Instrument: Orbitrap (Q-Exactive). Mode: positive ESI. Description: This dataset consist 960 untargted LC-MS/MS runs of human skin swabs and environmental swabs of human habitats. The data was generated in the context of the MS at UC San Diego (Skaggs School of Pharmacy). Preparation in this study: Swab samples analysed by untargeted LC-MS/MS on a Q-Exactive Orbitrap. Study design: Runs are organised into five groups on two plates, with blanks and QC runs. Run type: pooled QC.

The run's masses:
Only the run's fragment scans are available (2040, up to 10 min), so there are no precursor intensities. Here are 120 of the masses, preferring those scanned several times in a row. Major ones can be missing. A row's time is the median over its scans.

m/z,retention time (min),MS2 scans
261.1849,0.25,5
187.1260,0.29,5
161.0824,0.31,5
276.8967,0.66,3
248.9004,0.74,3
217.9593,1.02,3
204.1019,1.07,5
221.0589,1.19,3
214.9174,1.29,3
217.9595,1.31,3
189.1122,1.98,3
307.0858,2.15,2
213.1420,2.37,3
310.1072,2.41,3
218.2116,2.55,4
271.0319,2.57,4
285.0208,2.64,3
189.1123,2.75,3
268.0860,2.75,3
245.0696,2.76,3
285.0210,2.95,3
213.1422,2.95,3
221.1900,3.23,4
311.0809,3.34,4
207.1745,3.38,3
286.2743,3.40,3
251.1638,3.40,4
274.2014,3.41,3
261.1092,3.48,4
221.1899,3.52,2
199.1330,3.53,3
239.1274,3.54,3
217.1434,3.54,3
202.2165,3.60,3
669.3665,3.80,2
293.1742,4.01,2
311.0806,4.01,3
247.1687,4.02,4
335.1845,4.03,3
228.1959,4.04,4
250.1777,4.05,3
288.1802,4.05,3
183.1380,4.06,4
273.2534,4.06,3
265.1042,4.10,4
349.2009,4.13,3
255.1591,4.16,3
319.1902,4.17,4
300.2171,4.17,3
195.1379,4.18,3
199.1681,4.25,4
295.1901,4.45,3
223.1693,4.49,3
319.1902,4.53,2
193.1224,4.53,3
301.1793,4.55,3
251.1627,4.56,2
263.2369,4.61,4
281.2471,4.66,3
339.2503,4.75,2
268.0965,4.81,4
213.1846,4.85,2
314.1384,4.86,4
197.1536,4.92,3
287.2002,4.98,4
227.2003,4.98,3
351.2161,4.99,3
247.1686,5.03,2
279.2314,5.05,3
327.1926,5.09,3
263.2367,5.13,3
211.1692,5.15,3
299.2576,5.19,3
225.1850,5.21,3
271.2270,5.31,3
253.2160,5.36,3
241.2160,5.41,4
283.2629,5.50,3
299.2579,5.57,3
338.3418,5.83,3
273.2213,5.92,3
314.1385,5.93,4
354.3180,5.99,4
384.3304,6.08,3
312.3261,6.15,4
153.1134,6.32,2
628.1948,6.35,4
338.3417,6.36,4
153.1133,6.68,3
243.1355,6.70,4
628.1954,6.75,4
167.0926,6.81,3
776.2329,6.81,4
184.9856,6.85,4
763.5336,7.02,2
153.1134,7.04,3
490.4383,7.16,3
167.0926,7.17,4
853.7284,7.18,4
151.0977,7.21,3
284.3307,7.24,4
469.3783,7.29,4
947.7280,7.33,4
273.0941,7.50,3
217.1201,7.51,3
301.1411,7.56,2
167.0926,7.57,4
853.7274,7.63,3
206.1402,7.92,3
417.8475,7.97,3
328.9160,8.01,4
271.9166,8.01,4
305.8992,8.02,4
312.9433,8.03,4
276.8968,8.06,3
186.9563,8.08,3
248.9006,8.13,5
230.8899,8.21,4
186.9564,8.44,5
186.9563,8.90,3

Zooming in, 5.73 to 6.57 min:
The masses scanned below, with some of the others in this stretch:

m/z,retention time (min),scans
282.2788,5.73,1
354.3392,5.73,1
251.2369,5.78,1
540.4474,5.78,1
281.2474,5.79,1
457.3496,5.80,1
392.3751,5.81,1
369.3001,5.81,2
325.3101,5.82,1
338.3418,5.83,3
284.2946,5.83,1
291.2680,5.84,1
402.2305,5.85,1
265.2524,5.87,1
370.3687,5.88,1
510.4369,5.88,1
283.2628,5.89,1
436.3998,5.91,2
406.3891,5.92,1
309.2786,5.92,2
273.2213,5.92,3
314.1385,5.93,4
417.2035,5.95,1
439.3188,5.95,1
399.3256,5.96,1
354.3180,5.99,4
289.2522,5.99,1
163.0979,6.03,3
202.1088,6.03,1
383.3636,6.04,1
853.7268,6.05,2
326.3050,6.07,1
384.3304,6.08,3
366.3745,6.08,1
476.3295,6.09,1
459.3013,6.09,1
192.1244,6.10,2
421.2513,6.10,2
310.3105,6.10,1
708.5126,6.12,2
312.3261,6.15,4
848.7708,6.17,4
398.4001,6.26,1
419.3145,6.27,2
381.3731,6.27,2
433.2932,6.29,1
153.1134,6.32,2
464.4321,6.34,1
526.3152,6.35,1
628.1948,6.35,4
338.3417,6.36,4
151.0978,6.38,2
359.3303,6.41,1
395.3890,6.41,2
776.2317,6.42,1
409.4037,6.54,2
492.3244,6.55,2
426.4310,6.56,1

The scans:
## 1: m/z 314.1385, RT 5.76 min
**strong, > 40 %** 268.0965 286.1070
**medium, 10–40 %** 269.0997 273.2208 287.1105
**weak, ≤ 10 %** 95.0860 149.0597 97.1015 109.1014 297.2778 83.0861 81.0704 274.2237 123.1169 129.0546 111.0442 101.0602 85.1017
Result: [M+H]+ of C18H19NO4: Coumarin 314, CCOC(=O)c1cc2cc3c4c(c2oc1=O)CCCN4CCC3. (p = 0.91). Likely class: Coumarins and derivatives.
Chance of each structure for C18H19NO4 [M+H]+:
- Coumarin 314, CCOC(=O)c1cc2cc3c4c(c2oc1=O)CCCN4CCC3 91%
- not listed 9%
Annotated peaks:
- m/z 81.0704 C6H9+
- m/z 83.0861 C6H11+
- m/z 95.0860 C7H11+
- m/z 97.1015 C7H13+
- m/z 109.1014 C8H13+
- m/z 149.0597 C9H9O2+
- m/z 268.0965 C16H14NO3+
- m/z 286.1070 C16H16NO4+

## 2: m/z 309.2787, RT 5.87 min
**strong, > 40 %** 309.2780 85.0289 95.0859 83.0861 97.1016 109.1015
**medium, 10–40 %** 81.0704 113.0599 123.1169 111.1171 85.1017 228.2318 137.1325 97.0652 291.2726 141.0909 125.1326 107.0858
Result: Ion formula C20H37O2+; adduct and structure open. (p = 1.00).
Annotated peaks:
- m/z 81.0704 C6H9+
- m/z 83.0861 C6H11+
- m/z 85.0289 C4H5O2+
- m/z 85.1017 C6H13+
- m/z 95.0859 C7H11+
- m/z 97.0652 C6H9O+
- m/z 97.1016 C7H13+
- m/z 107.0858 C8H11+
- m/z 109.1015 C8H13+
- m/z 111.1171 C8H15+
- m/z 113.0599 C6H9O2+
- m/z 123.1169 C9H15+
- m/z 125.1326 C9H17+
- m/z 137.1325 C10H17+
- m/z 141.0909 C8H13O2+
- m/z 309.2780 C20H37O2+ (precursor)

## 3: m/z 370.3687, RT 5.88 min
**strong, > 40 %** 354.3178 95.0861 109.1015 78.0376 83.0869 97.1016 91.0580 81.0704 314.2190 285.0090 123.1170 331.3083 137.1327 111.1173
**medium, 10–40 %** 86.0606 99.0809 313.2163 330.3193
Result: Small ions: 137.1327 C10H17+, 123.1170 C9H15+, 111.1173 C8H15+, 109.1015 C8H13+, 99.0809 C6H11O+, 97.1016 C7H13+, 95.0861 C7H11+, 86.0606 C4H8NO+, 81.0704 C6H9+.

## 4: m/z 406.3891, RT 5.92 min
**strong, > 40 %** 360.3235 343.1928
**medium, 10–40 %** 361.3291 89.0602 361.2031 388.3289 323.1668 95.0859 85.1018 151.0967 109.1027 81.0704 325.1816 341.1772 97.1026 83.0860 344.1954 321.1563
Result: Small ions: 95.0859 C7H11+, 89.0602 C4H9O2+, 85.1018 C6H13+, 83.0860 C6H11+, 81.0704 C6H9+. Possible markers: 89.0602 (polyethylene glycol unit).

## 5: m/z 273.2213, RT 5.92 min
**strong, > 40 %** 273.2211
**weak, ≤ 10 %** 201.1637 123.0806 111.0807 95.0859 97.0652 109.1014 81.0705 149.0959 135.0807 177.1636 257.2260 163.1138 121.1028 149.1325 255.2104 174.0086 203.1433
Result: C19H29O+; most likely C19H28O as [M+H]+. No structure assigned. (p = 0.90).
Annotated peaks:
- m/z 81.0705 C6H9+
- m/z 95.0859 C7H11+
- m/z 97.0652 C6H9O+
- m/z 109.1014 C8H13+
- m/z 111.0807 C7H11O+
- m/z 123.0806 C8H11O+
- m/z 135.0807 C9H11O+
- m/z 149.0959 C10H13O+
- m/z 149.1325 C11H17+
- m/z 177.1636 C13H21+
- m/z 201.1637 C15H21+
- m/z 203.1433 C14H19O+
- m/z 255.2104 C19H27+
- m/z 273.2211 C19H29O+ (precursor)

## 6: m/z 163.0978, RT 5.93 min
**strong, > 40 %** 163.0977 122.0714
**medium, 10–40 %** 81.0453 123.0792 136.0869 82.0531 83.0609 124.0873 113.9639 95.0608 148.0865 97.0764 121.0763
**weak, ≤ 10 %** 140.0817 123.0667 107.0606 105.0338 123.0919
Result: Ion formula C8H11N4+; adduct and structure open. (p = 1.00).
Annotated peaks:
- m/z 81.0453 C4H5N2+
- m/z 83.0609 C4H7N2+
- m/z 95.0608 C5H7N2+
- m/z 97.0764 C5H9N2+
- m/z 107.0606 C6H7N2+
- m/z 121.0763 C7H9N2+
- m/z 122.0714 C6H8N3+
- m/z 123.0667 C5H7N4+
- m/z 123.0792 C6H9N3+•
- m/z 123.0919 C7H11N2+
- m/z 124.0873 C6H10N3+
- m/z 136.0869 C7H10N3+
- m/z 163.0977 C8H11N4+ (precursor)

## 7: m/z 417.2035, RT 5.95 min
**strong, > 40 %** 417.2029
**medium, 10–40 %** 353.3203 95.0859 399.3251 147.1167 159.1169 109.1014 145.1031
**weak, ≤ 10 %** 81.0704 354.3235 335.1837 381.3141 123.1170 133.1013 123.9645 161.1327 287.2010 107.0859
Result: Ion formula probably C22H34KO5+.

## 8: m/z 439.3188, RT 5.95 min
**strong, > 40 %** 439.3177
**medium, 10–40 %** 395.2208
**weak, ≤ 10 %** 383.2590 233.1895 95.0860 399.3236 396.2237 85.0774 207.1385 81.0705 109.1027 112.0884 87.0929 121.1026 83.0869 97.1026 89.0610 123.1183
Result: Small ions: 95.0860 C7H11+, 81.0705 C6H9+.

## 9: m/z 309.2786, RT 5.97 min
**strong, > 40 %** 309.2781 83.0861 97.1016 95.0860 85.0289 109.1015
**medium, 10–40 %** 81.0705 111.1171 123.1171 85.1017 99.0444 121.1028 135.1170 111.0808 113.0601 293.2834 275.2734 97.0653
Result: Ion formula C20H37O2+; adduct and structure open. (p = 1.00).
Annotated peaks:
- m/z 81.0705 C6H9+
- m/z 83.0861 C6H11+
- m/z 85.0289 C4H5O2+
- m/z 85.1017 C6H13+
- m/z 95.0860 C7H11+
- m/z 97.0653 C6H9O+
- m/z 97.1016 C7H13+
- m/z 99.0444 C5H7O2+
- m/z 109.1015 C8H13+
- m/z 111.0808 C7H11O+
- m/z 111.1171 C8H15+
- m/z 113.0601 C6H9O2+
- m/z 123.1171 C9H15+
- m/z 135.1170 C10H15+
- m/z 309.2781 C20H37O2+ (precursor)

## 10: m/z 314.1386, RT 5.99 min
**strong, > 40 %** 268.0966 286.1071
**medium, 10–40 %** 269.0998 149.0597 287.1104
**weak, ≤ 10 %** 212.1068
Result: [M+H]+ of C18H19NO4: Coumarin 314, CCOC(=O)c1cc2cc3c4c(c2oc1=O)CCCN4CCC3. (p = 0.95). Likely class: Coumarins and derivatives.
Chance of each structure for C18H19NO4 [M+H]+:
- Coumarin 314, CCOC(=O)c1cc2cc3c4c(c2oc1=O)CCCN4CCC3 95%
- not listed 5%
Annotated peaks:
- m/z 149.0597 C9H9O2+
- m/z 268.0966 C16H14NO3+
- m/z 286.1071 C16H16NO4+

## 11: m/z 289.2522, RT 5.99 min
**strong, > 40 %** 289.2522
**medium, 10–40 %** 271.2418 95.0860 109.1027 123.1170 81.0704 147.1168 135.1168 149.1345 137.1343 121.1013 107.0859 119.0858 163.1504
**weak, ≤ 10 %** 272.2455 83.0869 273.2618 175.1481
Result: Ion formula C20H33O+; adduct and structure open. (p = 1.00). Likely class: Prenol lipids.
Annotated peaks:
- m/z 81.0704 C6H9+
- m/z 95.0860 C7H11+
- m/z 107.0859 C8H11+
- m/z 119.0858 C9H11+
- m/z 123.1170 C9H15+
- m/z 135.1168 C10H15+
- m/z 147.1168 C11H15+
- m/z 175.1481 C13H19+
- m/z 271.2418 C20H31+
- m/z 289.2522 C20H33O+ (precursor)

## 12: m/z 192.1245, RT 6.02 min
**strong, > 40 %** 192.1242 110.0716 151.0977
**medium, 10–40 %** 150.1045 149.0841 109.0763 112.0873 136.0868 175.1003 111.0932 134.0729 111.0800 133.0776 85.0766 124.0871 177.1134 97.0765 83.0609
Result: Ion formula C9H14N5+; adduct and structure open. (p = 0.96).
Annotated peaks:
- m/z 83.0609 C4H7N2+
- m/z 85.0766 C4H9N2+
- m/z 97.0765 C5H9N2+
- m/z 109.0763 C6H9N2+
- m/z 110.0716 C5H8N3+
- m/z 112.0873 C5H10N3+
- m/z 124.0871 C6H10N3+
- m/z 136.0868 C7H10N3+
- m/z 151.0977 C7H11N4+
- m/z 192.1242 C9H14N5+ (precursor)

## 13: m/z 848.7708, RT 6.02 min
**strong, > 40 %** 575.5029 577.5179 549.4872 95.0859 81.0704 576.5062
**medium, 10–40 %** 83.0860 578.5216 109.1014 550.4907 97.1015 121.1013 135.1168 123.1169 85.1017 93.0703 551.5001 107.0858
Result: triacylglycerol; TG 50:2; C53H98O6; [M+NH4]+.
Annotated peaks:
- m/z 81.0704 C6H9+
- m/z 83.0860 C6H11+
- m/z 85.1017 C6H13+
- m/z 93.0703 C7H9+
- m/z 95.0859 C7H11+
- m/z 97.1015 C7H13+
- m/z 107.0858 C8H11+
- m/z 109.1014 C8H13+
- m/z 123.1169 C9H15+
- m/z 135.1168 C10H15+
- m/z 549.4872 C35H65O4+
- m/z 575.5029 C37H67O4+
- m/z 577.5179 C37H69O4+

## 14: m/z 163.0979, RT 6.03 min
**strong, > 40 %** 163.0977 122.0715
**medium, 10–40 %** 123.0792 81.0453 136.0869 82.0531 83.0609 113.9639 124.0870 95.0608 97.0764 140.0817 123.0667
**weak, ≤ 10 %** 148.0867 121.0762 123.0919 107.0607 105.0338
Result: Ion formula C8H11N4+; adduct and structure open. (p = 1.00).
Annotated peaks:
- m/z 81.0453 C4H5N2+
- m/z 83.0609 C4H7N2+
- m/z 95.0608 C5H7N2+
- m/z 97.0764 C5H9N2+
- m/z 107.0607 C6H7N2+
- m/z 121.0762 C7H9N2+
- m/z 122.0715 C6H8N3+
- m/z 123.0667 C5H7N4+
- m/z 123.0792 C6H9N3+•
- m/z 123.0919 C7H11N2+
- m/z 124.0870 C6H10N3+
- m/z 136.0869 C7H10N3+
- m/z 163.0977 C8H11N4+ (precursor)

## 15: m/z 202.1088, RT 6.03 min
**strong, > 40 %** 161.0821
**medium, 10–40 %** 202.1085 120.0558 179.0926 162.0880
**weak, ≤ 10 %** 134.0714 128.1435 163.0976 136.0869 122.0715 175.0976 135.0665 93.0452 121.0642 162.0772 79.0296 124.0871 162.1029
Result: Ion formula C10H12N5+; adduct and structure open. (p = 0.99).
Annotated peaks:
- m/z 79.0296 C4H3N2+
- m/z 93.0452 C5H5N2+
- m/z 120.0558 C6H6N3+
- m/z 122.0715 C6H8N3+
- m/z 124.0871 C6H10N3+
- m/z 134.0714 C7H8N3+
- m/z 135.0665 C6H7N4+
- m/z 136.0869 C7H10N3+
- m/z 161.0821 C8H9N4+
- m/z 162.0772 C7H8N5+
- m/z 163.0976 C8H11N4+
- m/z 175.0976 C9H11N4+
- m/z 202.1085 C10H12N5+ (precursor)

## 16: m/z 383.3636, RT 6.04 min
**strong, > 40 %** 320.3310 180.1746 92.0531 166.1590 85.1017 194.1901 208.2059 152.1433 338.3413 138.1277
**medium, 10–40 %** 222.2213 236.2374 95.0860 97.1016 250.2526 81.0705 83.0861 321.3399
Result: Small ions: 166.1590 C11H20N+, 152.1433 C10H18N+, 138.1277 C9H16N+, 97.1016 C7H13+, 95.0860 C7H11+, 85.1017 C6H13+, 83.0861 C6H11+, 81.0705 C6H9+.

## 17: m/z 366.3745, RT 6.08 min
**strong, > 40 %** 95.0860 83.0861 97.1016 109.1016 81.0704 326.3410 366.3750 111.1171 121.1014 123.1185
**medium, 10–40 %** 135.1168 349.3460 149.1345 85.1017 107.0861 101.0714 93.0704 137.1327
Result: Ion formula C24H48NO+; adduct and structure open. (p = 1.00). Likely class: Fatty Acyls.
Annotated peaks:
- m/z 81.0704 C6H9+
- m/z 83.0861 C6H11+
- m/z 85.1017 C6H13+
- m/z 93.0704 C7H9+
- m/z 95.0860 C7H11+
- m/z 97.1016 C7H13+
- m/z 107.0861 C8H11+
- m/z 109.1016 C8H13+
- m/z 111.1171 C8H15+
- m/z 135.1168 C10H15+
- m/z 137.1327 C10H17+
- m/z 349.3460 C24H45O+
- m/z 366.3750 C24H48NO+ (precursor)

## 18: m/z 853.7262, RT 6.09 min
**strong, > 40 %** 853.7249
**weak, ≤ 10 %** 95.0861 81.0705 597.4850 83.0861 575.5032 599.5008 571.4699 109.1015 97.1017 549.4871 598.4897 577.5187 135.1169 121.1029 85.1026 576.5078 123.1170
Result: Ion formula probably C53H98NaO6+.
Annotated peaks:
- m/z 81.0705 C6H9+
- m/z 83.0861 C6H11+
- m/z 95.0861 C7H11+
- m/z 97.1017 C7H13+
- m/z 109.1015 C8H13+
- m/z 123.1170 C9H15+
- m/z 135.1169 C10H15+
- m/z 571.4699 C35H64NaO4+
- m/z 597.4850 C37H66NaO4+
- m/z 599.5008 C37H68NaO4+
- m/z 853.7249 C53H98NaO6+ (precursor)

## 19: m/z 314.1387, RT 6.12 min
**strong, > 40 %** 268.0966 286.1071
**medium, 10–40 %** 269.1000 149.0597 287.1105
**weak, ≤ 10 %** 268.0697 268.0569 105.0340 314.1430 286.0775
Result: [M+H]+ of C18H19NO4: Coumarin 314, CCOC(=O)c1cc2cc3c4c(c2oc1=O)CCCN4CCC3. (p = 0.95). Likely class: Coumarins and derivatives.
Chance of each structure for C18H19NO4 [M+H]+:
- Coumarin 314, CCOC(=O)c1cc2cc3c4c(c2oc1=O)CCCN4CCC3 95%
- not listed 5%
Annotated peaks:
- m/z 149.0597 C9H9O2+
- m/z 268.0966 C16H14NO3+
- m/z 286.1071 C16H16NO4+
- m/z 314.1430 C18H20NO4+ (precursor)

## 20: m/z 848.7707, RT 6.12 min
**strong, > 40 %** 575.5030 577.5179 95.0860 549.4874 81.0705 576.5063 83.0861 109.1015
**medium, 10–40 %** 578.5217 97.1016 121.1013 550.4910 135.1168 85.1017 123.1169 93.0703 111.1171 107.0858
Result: triacylglycerol; TG 50:2; C53H98O6; [M+NH4]+.
Annotated peaks:
- m/z 81.0705 C6H9+
- m/z 83.0861 C6H11+
- m/z 85.1017 C6H13+
- m/z 93.0703 C7H9+
- m/z 95.0860 C7H11+
- m/z 97.1016 C7H13+
- m/z 107.0858 C8H11+
- m/z 109.1015 C8H13+
- m/z 111.1171 C8H15+
- m/z 123.1169 C9H15+
- m/z 135.1168 C10H15+
- m/z 549.4874 C35H65O4+
- m/z 575.5030 C37H67O4+
- m/z 577.5179 C37H69O4+

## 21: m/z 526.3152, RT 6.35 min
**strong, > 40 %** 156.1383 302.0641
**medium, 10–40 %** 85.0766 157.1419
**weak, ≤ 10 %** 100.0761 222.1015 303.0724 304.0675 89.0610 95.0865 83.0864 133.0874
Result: Small ions: 100.0761 C5H10NO+, 85.0766 C4H9N2+. Candidate ion formulas, none certain: C24H49NO9P+, score 0.10.

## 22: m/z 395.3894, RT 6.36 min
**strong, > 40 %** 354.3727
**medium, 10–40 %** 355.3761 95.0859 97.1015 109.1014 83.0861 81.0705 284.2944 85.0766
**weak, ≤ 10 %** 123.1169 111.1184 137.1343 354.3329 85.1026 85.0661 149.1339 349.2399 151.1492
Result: Small ions: 123.1169 C9H15+, 109.1014 C8H13+, 97.1015 C7H13+, 95.0859 C7H11+, 85.0766 C4H9N2+, 83.0861 C6H11+, 81.0705 C6H9+.

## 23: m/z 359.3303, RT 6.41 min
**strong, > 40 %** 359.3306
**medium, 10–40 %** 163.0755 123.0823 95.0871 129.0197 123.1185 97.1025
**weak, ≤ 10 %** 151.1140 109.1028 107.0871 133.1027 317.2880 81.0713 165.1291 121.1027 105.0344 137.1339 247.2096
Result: Ion formula probably C25H43O+.

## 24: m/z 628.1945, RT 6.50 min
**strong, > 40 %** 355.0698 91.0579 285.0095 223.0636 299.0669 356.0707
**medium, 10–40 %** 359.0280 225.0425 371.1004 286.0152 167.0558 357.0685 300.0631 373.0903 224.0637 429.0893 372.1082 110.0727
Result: Reads as siloxane background ion. (p = 0.95)

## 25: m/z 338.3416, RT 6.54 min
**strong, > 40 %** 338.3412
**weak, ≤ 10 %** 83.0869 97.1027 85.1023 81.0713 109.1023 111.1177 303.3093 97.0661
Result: Ion formula C22H44NO+; adduct and structure open.

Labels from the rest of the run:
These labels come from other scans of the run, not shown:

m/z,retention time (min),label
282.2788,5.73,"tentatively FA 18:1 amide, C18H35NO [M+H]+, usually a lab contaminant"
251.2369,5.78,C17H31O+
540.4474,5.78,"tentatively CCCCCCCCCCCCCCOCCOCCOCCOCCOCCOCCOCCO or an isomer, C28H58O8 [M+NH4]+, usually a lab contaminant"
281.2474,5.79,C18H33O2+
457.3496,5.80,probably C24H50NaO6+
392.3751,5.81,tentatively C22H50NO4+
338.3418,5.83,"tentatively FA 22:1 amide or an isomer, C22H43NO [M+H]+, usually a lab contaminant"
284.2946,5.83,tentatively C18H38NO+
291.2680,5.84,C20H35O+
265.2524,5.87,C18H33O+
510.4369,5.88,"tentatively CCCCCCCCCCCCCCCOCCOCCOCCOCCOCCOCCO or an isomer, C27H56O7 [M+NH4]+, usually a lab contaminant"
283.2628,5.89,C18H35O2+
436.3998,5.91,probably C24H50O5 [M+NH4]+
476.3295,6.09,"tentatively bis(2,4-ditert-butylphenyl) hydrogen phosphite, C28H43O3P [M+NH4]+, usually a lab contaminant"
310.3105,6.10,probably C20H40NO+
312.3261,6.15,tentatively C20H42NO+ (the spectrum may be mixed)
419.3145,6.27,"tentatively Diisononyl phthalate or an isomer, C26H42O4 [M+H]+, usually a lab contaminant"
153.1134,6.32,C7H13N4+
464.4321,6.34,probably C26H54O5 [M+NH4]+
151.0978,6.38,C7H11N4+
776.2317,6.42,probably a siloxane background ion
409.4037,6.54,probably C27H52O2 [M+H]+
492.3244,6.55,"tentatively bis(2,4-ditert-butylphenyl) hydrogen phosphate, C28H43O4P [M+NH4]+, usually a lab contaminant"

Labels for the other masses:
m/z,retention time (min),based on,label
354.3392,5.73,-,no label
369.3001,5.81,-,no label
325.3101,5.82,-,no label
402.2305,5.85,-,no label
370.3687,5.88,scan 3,no label
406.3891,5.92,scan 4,no label
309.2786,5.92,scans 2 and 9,C20H37O2+
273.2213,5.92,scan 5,probably C19H28O [M+H]+
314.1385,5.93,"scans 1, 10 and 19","Coumarin 314, C18H19NO4 [M+H]+, usually a lab contaminant"
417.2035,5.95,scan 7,tentatively C22H34KO5+
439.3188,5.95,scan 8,no label
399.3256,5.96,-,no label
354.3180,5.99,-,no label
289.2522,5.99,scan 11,C20H33O+
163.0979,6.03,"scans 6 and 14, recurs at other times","C8H11N4+ (perhaps background, or a peak's tail)"
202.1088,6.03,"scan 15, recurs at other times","C10H12N5+ (perhaps background, or a peak's tail)"
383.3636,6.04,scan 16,no label
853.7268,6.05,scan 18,tentatively C53H98NaO6+
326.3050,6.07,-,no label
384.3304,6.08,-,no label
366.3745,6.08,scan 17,C24H48NO+
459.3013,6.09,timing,"probably [M+H]+ of the molecule that gives 476.3295 (C28H43O3P), usually a lab contaminant"
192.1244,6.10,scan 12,C9H14N5+
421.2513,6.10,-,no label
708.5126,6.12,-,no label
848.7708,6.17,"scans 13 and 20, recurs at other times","TG 50:2, C53H98O6 [M+NH4]+ (perhaps background, or a peak's tail)"
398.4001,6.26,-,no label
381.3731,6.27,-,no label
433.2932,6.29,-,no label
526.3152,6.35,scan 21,no label
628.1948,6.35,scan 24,probably a siloxane background ion
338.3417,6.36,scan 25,probably C22H44NO+
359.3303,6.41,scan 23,tentatively C25H43O+
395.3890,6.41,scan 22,no label
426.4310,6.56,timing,probably [M+NH4]+ of the molecule that gives 409.4037 (C27H52O2)

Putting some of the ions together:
- At 6.09 min, 2 masses probably come from one molecule, tentatively bis(2,4-ditert-butylphenyl) hydrogen phosphite (C28H43O3P), usually a lab contaminant: 476.3295 [M+NH4]+ and 459.3013 [M+H]+.
- At 6.54 min, 2 masses probably come from one molecule, C27H52O2: 409.4037 [M+H]+ and 426.4310 [M+NH4]+.